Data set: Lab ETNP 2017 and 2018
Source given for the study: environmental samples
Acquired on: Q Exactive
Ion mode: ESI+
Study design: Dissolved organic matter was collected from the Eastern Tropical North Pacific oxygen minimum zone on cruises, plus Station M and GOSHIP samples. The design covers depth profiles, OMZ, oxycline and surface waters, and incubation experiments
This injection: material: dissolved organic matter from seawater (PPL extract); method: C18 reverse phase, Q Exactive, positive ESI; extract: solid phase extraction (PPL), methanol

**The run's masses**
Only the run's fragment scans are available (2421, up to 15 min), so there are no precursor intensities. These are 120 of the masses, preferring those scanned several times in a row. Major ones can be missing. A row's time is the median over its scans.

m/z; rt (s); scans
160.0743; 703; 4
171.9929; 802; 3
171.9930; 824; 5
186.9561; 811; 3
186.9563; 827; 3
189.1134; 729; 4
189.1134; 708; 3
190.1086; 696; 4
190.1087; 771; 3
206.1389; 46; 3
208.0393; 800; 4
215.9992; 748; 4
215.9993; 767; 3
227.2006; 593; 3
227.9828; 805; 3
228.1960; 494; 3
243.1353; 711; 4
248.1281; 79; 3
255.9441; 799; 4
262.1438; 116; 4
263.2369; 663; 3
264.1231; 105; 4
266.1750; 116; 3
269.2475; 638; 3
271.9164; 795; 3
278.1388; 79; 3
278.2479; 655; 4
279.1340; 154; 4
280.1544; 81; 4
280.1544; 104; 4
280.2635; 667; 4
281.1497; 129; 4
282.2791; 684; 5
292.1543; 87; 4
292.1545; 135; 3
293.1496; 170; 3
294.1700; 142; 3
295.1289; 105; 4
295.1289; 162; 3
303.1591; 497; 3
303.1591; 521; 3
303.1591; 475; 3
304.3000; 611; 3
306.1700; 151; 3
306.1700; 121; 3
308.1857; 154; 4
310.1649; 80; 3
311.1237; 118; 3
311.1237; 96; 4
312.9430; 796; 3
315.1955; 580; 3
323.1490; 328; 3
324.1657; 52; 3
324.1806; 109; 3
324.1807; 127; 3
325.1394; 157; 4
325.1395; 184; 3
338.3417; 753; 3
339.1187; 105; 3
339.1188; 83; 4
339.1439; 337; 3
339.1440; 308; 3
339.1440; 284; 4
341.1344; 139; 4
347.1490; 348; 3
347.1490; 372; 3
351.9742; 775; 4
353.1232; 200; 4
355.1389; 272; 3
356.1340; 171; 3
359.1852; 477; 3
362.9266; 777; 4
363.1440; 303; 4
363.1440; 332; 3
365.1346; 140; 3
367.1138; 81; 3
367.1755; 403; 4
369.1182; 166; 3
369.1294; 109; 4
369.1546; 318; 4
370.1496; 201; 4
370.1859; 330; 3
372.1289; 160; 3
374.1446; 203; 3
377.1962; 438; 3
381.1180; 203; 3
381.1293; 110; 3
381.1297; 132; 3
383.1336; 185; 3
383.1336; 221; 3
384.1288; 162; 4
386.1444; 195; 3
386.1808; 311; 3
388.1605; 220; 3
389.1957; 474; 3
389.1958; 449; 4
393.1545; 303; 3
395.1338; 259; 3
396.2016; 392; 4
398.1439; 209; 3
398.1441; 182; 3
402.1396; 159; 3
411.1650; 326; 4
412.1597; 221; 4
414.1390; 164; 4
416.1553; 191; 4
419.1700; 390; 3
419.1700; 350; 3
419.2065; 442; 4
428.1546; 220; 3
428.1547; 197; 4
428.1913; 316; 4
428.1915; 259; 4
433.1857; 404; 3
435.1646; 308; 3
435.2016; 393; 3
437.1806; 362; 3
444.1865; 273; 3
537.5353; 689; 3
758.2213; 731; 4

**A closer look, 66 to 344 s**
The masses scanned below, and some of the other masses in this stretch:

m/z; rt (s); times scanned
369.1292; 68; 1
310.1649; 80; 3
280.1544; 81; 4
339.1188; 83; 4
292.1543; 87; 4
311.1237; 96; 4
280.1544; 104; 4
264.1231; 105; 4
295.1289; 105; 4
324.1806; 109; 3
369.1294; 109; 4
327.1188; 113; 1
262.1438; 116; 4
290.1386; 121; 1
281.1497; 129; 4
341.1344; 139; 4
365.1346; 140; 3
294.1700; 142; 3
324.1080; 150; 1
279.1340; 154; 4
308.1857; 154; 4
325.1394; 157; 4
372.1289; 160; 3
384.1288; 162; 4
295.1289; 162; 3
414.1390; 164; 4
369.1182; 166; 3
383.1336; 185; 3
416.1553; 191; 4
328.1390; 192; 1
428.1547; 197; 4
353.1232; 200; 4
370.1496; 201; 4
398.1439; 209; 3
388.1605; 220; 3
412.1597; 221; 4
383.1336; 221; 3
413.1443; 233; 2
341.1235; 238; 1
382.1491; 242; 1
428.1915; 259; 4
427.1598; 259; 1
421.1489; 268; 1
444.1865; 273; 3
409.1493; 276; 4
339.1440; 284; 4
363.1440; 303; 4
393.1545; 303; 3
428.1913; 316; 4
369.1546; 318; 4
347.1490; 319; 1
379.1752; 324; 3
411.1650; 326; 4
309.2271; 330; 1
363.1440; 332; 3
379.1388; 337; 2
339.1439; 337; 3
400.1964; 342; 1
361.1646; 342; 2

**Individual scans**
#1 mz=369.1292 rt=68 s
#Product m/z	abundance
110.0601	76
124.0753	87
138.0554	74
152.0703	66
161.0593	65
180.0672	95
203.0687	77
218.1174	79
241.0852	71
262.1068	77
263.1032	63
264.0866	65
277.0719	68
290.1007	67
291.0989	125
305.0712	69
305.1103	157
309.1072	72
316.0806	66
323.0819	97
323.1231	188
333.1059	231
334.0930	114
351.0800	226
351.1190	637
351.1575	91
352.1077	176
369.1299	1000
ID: The ion is C16H21N2O8+. This ion alone may not settle the call.
Annotated peaks:
110.0601: C6H8NO+
124.0753: C7H10NO+
138.0554: C7H8NO2+
152.0703: C8H10NO2+
161.0593: C10H9O2+
218.1174: C13H16NO2+
241.0852: C15H13O3+
262.1068: C14H16NO4+
263.1032: C13H15N2O4+
264.0866: C13H14NO5+
290.1007: C12H18O8+•
305.1103: C12H19NO8+•
323.1231: C15H19N2O6+ (loss of CH2O2)
334.0930: C16H16NO7+ (loss of H2O + NH3)
351.1190: C16H19N2O7+ (loss of H2O)
369.1299: precursor

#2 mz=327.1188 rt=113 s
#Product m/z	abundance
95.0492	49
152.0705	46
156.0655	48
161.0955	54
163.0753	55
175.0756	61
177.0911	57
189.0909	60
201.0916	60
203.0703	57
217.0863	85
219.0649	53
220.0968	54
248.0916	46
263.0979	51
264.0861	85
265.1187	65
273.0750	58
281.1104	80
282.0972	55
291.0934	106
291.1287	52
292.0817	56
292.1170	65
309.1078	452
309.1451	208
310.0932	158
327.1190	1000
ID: The ion is C14H19N2O7+.
Annotated peaks:
95.0492: C6H7O+
152.0705: C8H10NO2+
156.0655: C7H10NO3+
161.0955: C11H13O+
163.0753: C10H11O2+
175.0756: C11H11O2+
177.0911: C11H13O2+
189.0909: C12H13O2+
201.0916: C13H13O2+
203.0703: C12H11O3+
217.0863: C13H13O3+
219.0649: C12H11O4+
220.0968: C12H14NO3+
248.0916: C13H14NO4+ (loss of CH5NO3)
264.0861: C13H14NO5+ (loss of CH5NO2)
265.1187: C13H17N2O4+ (loss of CH2O3)
282.0972: C13H16NO6+ (loss of CH3NO)
292.0817: C14H14NO6+ (loss of H2O + NH3)
309.1078: C14H17N2O6+ (loss of H2O)
310.0932: C14H16NO7+ (loss of NH3)
327.1190: precursor

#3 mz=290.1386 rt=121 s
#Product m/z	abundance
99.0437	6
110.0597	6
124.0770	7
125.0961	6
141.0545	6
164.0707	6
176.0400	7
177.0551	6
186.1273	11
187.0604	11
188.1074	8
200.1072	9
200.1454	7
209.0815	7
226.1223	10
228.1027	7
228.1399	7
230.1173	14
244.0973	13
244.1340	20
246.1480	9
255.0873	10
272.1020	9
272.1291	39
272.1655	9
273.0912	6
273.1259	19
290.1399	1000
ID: The ion is C16H20NO4+.
Annotated peaks:
99.0437: C5H7O2+
110.0597: C6H8NO+
125.0961: C8H13O+
141.0545: C7H9O3+
164.0707: C9H10NO2+
177.0551: C10H9O3+
186.1273: C13H16N+
188.1074: C12H14NO+
200.1072: C13H14NO+ (loss of C3H6O3)
209.0815: C11H13O4+ (loss of C5H7N)
226.1223: C15H16NO+ (loss of CH2O2 + H2O)
228.1027: C14H14NO2+ (loss of C2H6O2)
230.1173: C14H16NO2+ (loss of C2H4O2)
244.0973: C14H14NO3+ (loss of C2H6O)
244.1340: C15H18NO2+ (loss of CH2O2)
246.1480: C15H20NO2+ (loss of CO2)
272.1291: C16H18NO3+ (loss of H2O)
290.1399: precursor
Chance of each structure for C16H19NO4 [M+H]+:
Pseudolycorine, COc1cc2c(cc1O)C1C(O)C(O)C=C3CCN(C2)C31: 0.14
not listed: 0.86

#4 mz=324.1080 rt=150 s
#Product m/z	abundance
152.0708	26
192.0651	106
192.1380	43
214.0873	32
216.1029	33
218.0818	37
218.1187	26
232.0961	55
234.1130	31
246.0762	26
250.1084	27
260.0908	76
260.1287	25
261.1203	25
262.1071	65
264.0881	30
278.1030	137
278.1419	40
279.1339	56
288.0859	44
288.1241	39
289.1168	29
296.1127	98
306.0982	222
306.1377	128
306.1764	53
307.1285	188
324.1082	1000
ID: The ion is C15H18NO7+.
Annotated peaks:
152.0708: C8H10NO2+
192.0651: C10H10NO3+
192.1380: C12H18NO+
214.0873: C13H12NO2+
216.1029: C13H14NO2+
218.0818: C12H12NO3+
232.0961: C13H14NO3+ (loss of C2H4O4)
234.1130: C13H16NO3+ (loss of C2H2O4)
246.0762: C13H12NO4+ (loss of C2H6O3)
250.1084: C13H16NO4+ (loss of C2H2O3)
262.1071: C14H16NO4+ (loss of CH2O3)
278.1030: C14H16NO5+ (loss of CH2O2)
288.0859: C15H14NO5+ (loss of 2 H2O)
296.1127: C14H18NO6+ (loss of CO)
306.0982: C15H16NO6+ (loss of H2O)
324.1082: precursor

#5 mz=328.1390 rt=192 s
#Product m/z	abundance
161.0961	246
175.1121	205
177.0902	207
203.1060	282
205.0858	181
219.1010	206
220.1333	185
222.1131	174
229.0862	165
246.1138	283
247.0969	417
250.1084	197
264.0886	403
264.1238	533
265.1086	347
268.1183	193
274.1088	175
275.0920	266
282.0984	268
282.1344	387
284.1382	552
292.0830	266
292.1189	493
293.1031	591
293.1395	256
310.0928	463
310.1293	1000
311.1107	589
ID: The ion is C15H22NO7+.
Annotated peaks:
161.0961: C11H13O+
175.1121: C12H15O+
177.0902: C11H13O2+
203.1060: C13H15O2+
205.0858: C12H13O3+
219.1010: C13H15O3+
220.1333: C13H18NO2+
222.1131: C12H16NO3+
229.0862: C14H13O3+
247.0969: C14H15O4+
250.1084: C13H16NO4+ (loss of C2H6O3)
264.1238: C14H18NO4+ (loss of CH2O2 + H2O)
268.1183: C13H18NO5+ (loss of C2H4O2)
275.0920: C15H15O5+ (loss of 2 H2O + NH3)
282.1344: C14H20NO5+ (loss of CH2O2)
292.1189: C15H18NO5+ (loss of 2 H2O)
310.1293: C15H20NO6+ (loss of H2O)

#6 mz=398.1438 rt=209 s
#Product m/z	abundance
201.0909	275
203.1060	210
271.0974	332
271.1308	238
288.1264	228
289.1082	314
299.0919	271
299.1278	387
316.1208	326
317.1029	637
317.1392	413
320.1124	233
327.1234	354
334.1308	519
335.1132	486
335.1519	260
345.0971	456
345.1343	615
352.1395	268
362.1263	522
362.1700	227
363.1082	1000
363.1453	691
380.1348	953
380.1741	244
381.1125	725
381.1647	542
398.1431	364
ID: The ion is C18H24NO9+.
Annotated peaks:
201.0909: C13H13O2+
203.1060: C13H15O2+
271.0974: C16H15O4+
299.0919: C17H15O5+
317.1029: C17H17O6+
320.1124: C16H18NO6+ (loss of C2H6O3)
335.1132: C17H19O7+ (loss of CH5NO2)
345.0971: C18H17O7+ (loss of 2 H2O + NH3)
352.1395: C17H22NO7+ (loss of CH2O2)
363.1082: C18H19O8+ (loss of H2O + NH3)
380.1348: C18H22NO8+ (loss of H2O)
398.1431: precursor

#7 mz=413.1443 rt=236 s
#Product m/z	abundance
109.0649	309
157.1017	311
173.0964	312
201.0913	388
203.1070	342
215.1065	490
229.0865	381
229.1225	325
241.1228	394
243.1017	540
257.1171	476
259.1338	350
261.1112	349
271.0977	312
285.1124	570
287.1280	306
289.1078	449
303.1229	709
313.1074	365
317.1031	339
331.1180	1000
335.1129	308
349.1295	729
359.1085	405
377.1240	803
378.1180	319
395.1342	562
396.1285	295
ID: Ion C19H25O10+, likely [M+H]+ of C19H24O10; structure open.
Annotated peaks:
109.0649: C7H9O+
157.1017: C12H13+
173.0964: C12H13O+
201.0913: C13H13O2+
203.1070: C13H15O2+
215.1065: C14H15O2+
229.0865: C14H13O3+
229.1225: C15H17O2+
241.1228: C16H17O2+
243.1017: C15H15O3+
257.1171: C16H17O3+
259.1338: C16H19O3+
285.1124: C17H17O4+
287.1280: C17H19O4+
289.1078: C16H17O5+
303.1229: C17H19O5+
313.1074: C18H17O5+
317.1031: C17H17O6+
331.1180: C18H19O6+
335.1129: C17H19O7+ (loss of C2H6O3)
377.1240: C19H21O8+ (loss of 2 H2O)
395.1342: C19H23O9+ (loss of H2O)

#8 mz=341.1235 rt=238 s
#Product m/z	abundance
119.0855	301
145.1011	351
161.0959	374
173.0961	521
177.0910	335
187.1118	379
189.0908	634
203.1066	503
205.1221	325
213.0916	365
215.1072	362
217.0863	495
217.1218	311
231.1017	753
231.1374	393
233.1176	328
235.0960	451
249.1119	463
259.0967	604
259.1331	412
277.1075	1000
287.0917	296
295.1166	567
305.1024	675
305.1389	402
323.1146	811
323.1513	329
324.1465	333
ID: Ion C16H21O8+, likely [M+H]+ of C16H20O8; structure open.
Annotated peaks:
119.0855: C9H11+
145.1011: C11H13+
161.0959: C11H13O+
173.0961: C12H13O+
177.0910: C11H13O2+
187.1118: C13H15O+
189.0908: C12H13O2+
203.1066: C13H15O2+
205.1221: C13H17O2+
213.0916: C14H13O2+
215.1072: C14H15O2+
217.0863: C13H13O3+
217.1218: C14H17O2+
231.1017: C14H15O3+
233.1176: C14H17O3+
235.0960: C13H15O4+
249.1119: C14H17O4+ (loss of C2H4O4)
259.0967: C15H15O4+
277.1075: C15H17O5+ (loss of CH2O2 + H2O)
287.0917: C16H15O5+ (loss of 3 H2O)
305.1024: C16H17O6+ (loss of 2 H2O)

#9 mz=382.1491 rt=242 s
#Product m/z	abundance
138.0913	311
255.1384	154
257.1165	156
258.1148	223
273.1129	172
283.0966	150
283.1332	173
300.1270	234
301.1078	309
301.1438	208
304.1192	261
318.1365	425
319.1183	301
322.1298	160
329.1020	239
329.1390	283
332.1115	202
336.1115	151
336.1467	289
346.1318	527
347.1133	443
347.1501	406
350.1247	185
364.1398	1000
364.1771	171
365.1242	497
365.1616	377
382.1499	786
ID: The ion is C18H24NO8+.
Annotated peaks:
255.1384: C17H19O2+
257.1165: C16H17O3+
273.1129: C16H17O4+
283.0966: C17H15O4+
301.1078: C17H17O5+
319.1183: C17H19O6+ (loss of CH5NO2)
329.1020: C18H17O6+ (loss of 2 H2O + NH3)
347.1133: C18H19O7+ (loss of H2O + NH3)
364.1398: C18H22NO7+ (loss of H2O)
365.1242: C18H21O8+ (loss of NH3)
382.1499: precursor

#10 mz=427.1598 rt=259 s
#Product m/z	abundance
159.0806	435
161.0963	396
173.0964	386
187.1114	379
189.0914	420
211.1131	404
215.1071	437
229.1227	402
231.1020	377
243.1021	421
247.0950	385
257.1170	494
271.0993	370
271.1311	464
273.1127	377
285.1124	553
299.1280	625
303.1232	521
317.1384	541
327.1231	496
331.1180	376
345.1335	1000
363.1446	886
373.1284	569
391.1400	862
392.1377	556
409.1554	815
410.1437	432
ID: Ion C20H27O10+, likely [M+H]+ of C20H26O10; structure open.
Annotated peaks:
159.0806: C11H11O+
161.0963: C11H13O+
173.0964: C12H13O+
187.1114: C13H15O+
189.0914: C12H13O2+
215.1071: C14H15O2+
229.1227: C15H17O2+
231.1020: C14H15O3+
243.1021: C15H15O3+
257.1170: C16H17O3+
273.1127: C16H17O4+
285.1124: C17H17O4+
299.1280: C18H19O4+
303.1232: C17H19O5+
317.1384: C18H21O5+
327.1231: C19H19O5+
331.1180: C18H19O6+
345.1335: C19H21O6+
363.1446: C19H23O7+ (loss of CH2O2 + H2O)
373.1284: C20H21O7+ (loss of 3 H2O)
391.1400: C20H23O8+ (loss of 2 H2O)

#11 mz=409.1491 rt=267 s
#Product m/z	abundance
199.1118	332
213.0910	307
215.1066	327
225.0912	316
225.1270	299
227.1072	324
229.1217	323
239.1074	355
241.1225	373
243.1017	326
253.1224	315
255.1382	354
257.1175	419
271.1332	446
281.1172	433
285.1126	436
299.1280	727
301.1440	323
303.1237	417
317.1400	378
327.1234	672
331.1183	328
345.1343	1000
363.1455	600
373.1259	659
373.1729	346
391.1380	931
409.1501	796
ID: The ion is C20H25O9+.
Annotated peaks:
199.1118: C14H15O+
213.0910: C14H13O2+
215.1066: C14H15O2+
225.0912: C15H13O2+
225.1270: C16H17O+
227.1072: C15H15O2+
229.1217: C15H17O2+
239.1074: C16H15O2+
241.1225: C16H17O2+
243.1017: C15H15O3+
253.1224: C17H17O2+
255.1382: C17H19O2+
257.1175: C16H17O3+
271.1332: C17H19O3+
281.1172: C18H17O3+
285.1126: C17H17O4+
299.1280: C18H19O4+
301.1440: C18H21O4+
303.1237: C17H19O5+
327.1234: C19H19O5+
331.1183: C18H19O6+ (loss of C2H6O3)
345.1343: C19H21O6+ (loss of CH2O2 + H2O)
391.1380: C20H23O8+ (loss of H2O)
409.1501: precursor

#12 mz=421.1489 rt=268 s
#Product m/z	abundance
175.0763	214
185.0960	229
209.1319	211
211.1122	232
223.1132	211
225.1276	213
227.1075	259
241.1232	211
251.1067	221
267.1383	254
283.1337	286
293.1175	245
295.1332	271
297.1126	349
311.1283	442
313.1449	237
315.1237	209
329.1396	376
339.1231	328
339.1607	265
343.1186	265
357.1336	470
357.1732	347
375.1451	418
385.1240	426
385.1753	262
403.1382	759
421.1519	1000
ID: The ion is C21H25O9+.
Annotated peaks:
175.0763: C11H11O2+
185.0960: C13H13O+
209.1319: C16H17+
211.1122: C15H15O+
225.1276: C16H17O+
227.1075: C15H15O2+
241.1232: C16H17O2+
251.1067: C17H15O2+
267.1383: C18H19O2+
283.1337: C18H19O3+
293.1175: C19H17O3+
295.1332: C19H19O3+
297.1126: C18H17O4+
311.1283: C19H19O4+
315.1237: C18H19O5+
339.1231: C20H19O5+
343.1186: C19H19O6+ (loss of C2H6O3)
357.1336: C20H21O6+ (loss of CH2O2 + H2O)
375.1451: C20H23O7+ (loss of CH2O2)
403.1382: C21H23O8+ (loss of H2O)
421.1519: precursor

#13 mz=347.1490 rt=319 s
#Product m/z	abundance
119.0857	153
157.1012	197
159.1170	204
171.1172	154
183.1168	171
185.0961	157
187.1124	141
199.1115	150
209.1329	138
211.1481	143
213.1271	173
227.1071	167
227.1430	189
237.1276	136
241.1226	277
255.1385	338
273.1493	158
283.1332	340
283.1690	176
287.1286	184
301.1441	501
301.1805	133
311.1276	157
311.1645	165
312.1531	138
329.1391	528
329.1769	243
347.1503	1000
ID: The ion is C19H23O6+.
Annotated peaks:
119.0857: C9H11+
157.1012: C12H13+
159.1170: C12H15+
171.1172: C13H15+
183.1168: C14H15+
185.0961: C13H13O+
187.1124: C13H15O+
199.1115: C14H15O+
209.1329: C16H17+
211.1481: C16H19+
213.1271: C15H17O+
227.1071: C15H15O2+
227.1430: C16H19O+
237.1276: C17H17O+
241.1226: C16H17O2+
255.1385: C17H19O2+ (loss of C2H4O4)
273.1493: C17H21O3+ (loss of C2H2O3)
283.1332: C18H19O3+ (loss of CH2O2 + H2O)
287.1286: C17H19O4+ (loss of C2H4O2)
301.1441: C18H21O4+ (loss of CH2O2)
311.1276: C19H19O4+ (loss of 2 H2O)
329.1391: C19H21O5+ (loss of H2O)
347.1503: precursor

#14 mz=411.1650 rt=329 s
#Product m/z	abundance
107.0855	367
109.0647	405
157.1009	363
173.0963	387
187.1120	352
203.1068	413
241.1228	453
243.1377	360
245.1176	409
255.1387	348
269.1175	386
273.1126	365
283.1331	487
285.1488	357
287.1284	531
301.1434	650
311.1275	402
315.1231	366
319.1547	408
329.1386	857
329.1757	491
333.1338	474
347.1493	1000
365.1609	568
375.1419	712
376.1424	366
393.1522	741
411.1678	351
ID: Likely Bruceine D, CC1=CC(=O)C(O)C2(C)C1CC1OC(=O)C(O)C3(O)C4(C)OCC13C2C(O)C4O or a close isomer (C20H26O9, [M+H]+).
Annotated peaks:
107.0855: C8H11+
109.0647: C7H9O+
157.1009: C12H13+
173.0963: C12H13O+
187.1120: C13H15O+
203.1068: C13H15O2+
241.1228: C16H17O2+
243.1377: C16H19O2+
245.1176: C15H17O3+
255.1387: C17H19O2+
269.1175: C17H17O3+
273.1126: C16H17O4+
283.1331: C18H19O3+
285.1488: C18H21O3+
287.1284: C17H19O4+
301.1434: C18H21O4+
311.1275: C19H19O4+
315.1231: C18H19O5+
319.1547: C18H23O5+ (loss of C2H4O4)
329.1386: C19H21O5+
333.1338: C18H21O6+ (loss of C2H6O3)
347.1493: C19H23O6+ (loss of CH2O2 + H2O)
411.1678: precursor

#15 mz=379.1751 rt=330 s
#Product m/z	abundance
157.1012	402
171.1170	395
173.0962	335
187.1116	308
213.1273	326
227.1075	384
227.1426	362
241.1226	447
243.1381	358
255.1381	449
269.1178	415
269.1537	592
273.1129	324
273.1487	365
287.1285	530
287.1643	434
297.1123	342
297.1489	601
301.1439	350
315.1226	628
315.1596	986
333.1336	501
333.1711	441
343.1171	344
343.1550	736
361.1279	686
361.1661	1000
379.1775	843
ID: Ion C20H27O7+, likely [M+H]+ of C20H26O7; structure open.
Annotated peaks:
157.1012: C12H13+
171.1170: C13H15+
173.0962: C12H13O+
187.1116: C13H15O+
213.1273: C15H17O+
227.1075: C15H15O2+
227.1426: C16H19O+
241.1226: C16H17O2+
243.1381: C16H19O2+
255.1381: C17H19O2+
269.1178: C17H17O3+
269.1537: C18H21O2+
273.1129: C16H17O4+
273.1487: C17H21O3+
287.1285: C17H19O4+ (loss of C3H8O3)
287.1643: C18H23O3+ (loss of C2H4O4)
297.1123: C18H17O4+
297.1489: C19H21O3+
301.1439: C18H21O4+ (loss of C2H6O3)
315.1226: C18H19O5+
315.1596: C19H23O4+ (loss of CH2O2 + H2O)
333.1336: C18H21O6+ (loss of C2H6O)
343.1550: C20H23O5+ (loss of 2 H2O)
379.1775: precursor

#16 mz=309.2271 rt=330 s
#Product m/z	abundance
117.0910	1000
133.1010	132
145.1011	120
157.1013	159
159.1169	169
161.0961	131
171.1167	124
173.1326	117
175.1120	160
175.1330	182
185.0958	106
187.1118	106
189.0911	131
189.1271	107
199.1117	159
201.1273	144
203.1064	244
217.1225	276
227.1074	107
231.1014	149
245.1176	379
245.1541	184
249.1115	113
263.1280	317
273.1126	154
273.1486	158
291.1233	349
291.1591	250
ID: Ion C15H33O6+, likely [M+H]+ of C15H32O6; structure open. Some main peaks are unassigned, so the spectrum may be mixed.

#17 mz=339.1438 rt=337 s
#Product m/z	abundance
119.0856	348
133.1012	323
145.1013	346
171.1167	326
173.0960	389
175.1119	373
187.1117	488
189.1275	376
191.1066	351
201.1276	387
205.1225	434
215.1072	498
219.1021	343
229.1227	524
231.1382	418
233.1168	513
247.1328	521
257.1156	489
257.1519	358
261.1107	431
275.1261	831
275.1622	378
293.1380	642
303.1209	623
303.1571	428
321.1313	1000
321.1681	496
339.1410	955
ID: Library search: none. No confident formula. Mass differences fit CH2O2 to 293.1380. Small ions: 171.1167 C13H15+, 145.1013 C11H13+, 133.1012 C10H13+, 119.0856 C9H11+.

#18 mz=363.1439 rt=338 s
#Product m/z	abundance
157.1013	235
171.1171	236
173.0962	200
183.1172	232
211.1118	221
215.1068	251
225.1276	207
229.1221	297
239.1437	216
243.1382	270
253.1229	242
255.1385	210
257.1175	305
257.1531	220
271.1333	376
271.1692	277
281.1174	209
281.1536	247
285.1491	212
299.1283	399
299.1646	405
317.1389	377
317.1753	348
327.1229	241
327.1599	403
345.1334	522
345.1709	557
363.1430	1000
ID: Ion C19H23O7+, likely [M+H]+ of C19H22O7; structure open.
Annotated peaks:
157.1013: C12H13+
171.1171: C13H15+
173.0962: C12H13O+
183.1172: C14H15+
211.1118: C15H15O+
215.1068: C14H15O2+
225.1276: C16H17O+
229.1221: C15H17O2+
239.1437: C17H19O+
243.1382: C16H19O2+
253.1229: C17H17O2+
255.1385: C17H19O2+
257.1175: C16H17O3+
257.1531: C17H21O2+
271.1333: C17H19O3+ (loss of C2H4O4)
281.1174: C18H17O3+
285.1491: C18H21O3+ (loss of CH2O4)
299.1283: C18H19O4+ (loss of CH2O2 + H2O)
317.1389: C18H21O5+ (loss of CH2O2)
327.1229: C19H19O5+ (loss of 2 H2O)
345.1334: C19H21O6+ (loss of H2O)
363.1430: precursor

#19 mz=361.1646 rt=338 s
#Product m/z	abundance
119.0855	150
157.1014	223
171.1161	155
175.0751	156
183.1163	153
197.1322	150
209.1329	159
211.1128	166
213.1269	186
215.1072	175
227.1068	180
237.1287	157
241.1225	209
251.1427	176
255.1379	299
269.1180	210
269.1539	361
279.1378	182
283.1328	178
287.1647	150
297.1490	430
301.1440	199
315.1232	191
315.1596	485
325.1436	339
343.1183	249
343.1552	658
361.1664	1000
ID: Ion C20H25O6+, likely [M+H]+ of C20H24O6; structure open.
Annotated peaks:
119.0855: C9H11+
157.1014: C12H13+
171.1161: C13H15+
175.0751: C11H11O2+
183.1163: C14H15+
197.1322: C15H17+
209.1329: C16H17+
211.1128: C15H15O+
213.1269: C15H17O+
215.1072: C14H15O2+
227.1068: C15H15O2+
241.1225: C16H17O2+
251.1427: C18H19O+
255.1379: C17H19O2+
269.1180: C17H17O3+ (loss of C3H8O3)
269.1539: C18H21O2+ (loss of C2H4O4)
279.1378: C19H19O2+
283.1328: C18H19O3+ (loss of C2H6O3)
287.1647: C18H23O3+ (loss of C2H2O3)
297.1490: C19H21O3+ (loss of CH2O2 + H2O)
301.1440: C18H21O4+ (loss of C2H4O2)
315.1232: C18H19O5+ (loss of C2H6O)
315.1596: C19H23O4+ (loss of CH2O2)
325.1436: C20H21O4+ (loss of 2 H2O)
361.1664: precursor

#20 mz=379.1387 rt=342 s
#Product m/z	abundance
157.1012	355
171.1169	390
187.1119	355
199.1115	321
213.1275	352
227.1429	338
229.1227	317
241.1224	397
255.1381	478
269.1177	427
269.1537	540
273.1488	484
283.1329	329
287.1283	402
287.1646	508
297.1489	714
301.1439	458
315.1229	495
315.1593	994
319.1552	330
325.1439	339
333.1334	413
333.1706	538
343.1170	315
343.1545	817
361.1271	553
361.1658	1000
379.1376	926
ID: Tentative composition C19H23O8+.
Annotated peaks:
157.1012: C12H13+
171.1169: C13H15+
187.1119: C13H15O+
199.1115: C14H15O+
213.1275: C15H17O+
227.1429: C16H19O+
229.1227: C15H17O2+
241.1224: C16H17O2+
255.1381: C17H19O2+
269.1177: C17H17O3+
273.1488: C17H21O3+
283.1329: C18H19O3+ (loss of CH4O5)
287.1283: C17H19O4+ (loss of C2H4O4)
301.1439: C18H21O4+ (loss of CH2O4)
315.1229: C18H19O5+ (loss of CH2O2 + H2O)
333.1334: C18H21O6+ (loss of CH2O2)
343.1170: C19H19O6+ (loss of 2 H2O)
379.1376: precursor

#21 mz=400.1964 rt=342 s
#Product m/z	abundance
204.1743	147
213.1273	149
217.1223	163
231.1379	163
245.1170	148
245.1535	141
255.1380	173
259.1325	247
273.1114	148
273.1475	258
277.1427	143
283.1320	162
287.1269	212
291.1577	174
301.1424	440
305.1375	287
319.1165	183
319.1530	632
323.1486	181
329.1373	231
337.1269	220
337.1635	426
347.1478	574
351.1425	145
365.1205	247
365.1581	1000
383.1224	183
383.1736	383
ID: Ion C19H30NO8+, likely [M+NH4]+ of C19H26O8; structure open.

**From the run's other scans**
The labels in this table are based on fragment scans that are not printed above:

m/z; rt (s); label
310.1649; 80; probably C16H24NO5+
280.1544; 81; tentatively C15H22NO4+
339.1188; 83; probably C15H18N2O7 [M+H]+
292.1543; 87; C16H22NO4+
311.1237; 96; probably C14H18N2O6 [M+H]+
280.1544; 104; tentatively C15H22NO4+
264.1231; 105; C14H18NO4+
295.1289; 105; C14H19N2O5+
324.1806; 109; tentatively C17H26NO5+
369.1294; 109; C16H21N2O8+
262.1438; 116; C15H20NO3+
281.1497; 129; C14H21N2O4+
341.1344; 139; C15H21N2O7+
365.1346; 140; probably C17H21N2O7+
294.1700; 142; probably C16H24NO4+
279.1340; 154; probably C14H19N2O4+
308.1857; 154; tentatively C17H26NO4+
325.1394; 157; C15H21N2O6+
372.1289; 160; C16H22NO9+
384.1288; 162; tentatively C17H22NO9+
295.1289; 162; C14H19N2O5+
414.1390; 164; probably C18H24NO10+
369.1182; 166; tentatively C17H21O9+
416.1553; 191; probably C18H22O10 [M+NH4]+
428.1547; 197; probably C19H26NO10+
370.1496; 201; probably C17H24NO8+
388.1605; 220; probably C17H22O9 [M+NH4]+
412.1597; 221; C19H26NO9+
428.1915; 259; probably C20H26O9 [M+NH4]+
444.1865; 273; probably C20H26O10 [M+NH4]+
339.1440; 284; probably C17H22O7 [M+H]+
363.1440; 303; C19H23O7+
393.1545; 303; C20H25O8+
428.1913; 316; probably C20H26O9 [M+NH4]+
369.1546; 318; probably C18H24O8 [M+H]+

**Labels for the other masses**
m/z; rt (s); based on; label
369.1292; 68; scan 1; probably C16H21N2O8+
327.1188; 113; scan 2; C14H19N2O7+
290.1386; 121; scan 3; C16H20NO4+
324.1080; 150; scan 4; C15H18NO7+
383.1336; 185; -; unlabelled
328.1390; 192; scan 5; C15H22NO7+
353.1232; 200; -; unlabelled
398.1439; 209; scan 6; C18H24NO9+
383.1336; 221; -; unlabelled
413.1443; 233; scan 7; probably C19H24O10 [M+H]+
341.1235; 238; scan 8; probably C16H20O8 [M+H]+
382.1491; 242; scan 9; C18H24NO8+
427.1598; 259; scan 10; probably C20H26O10 [M+H]+
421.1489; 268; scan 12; C21H25O9+
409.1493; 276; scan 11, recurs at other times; C20H25O9+ (perhaps background, or a peak's tail)
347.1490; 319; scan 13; C19H23O6+
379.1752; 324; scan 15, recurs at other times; probably C20H26O7 [M+H]+ (perhaps background, or a peak's tail)
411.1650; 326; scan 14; likely Bruceine D or an isomer, C20H26O9 [M+H]+
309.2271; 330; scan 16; probably C15H32O6 [M+H]+ (the spectrum may be mixed)
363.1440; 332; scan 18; probably C19H22O7 [M+H]+
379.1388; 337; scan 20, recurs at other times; tentatively C19H23O8+ (perhaps background, or a peak's tail)
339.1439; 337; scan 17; unlabelled
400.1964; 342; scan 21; probably C19H26O8 [M+NH4]+
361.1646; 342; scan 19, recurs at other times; probably C20H24O6 [M+H]+ (perhaps background, or a peak's tail)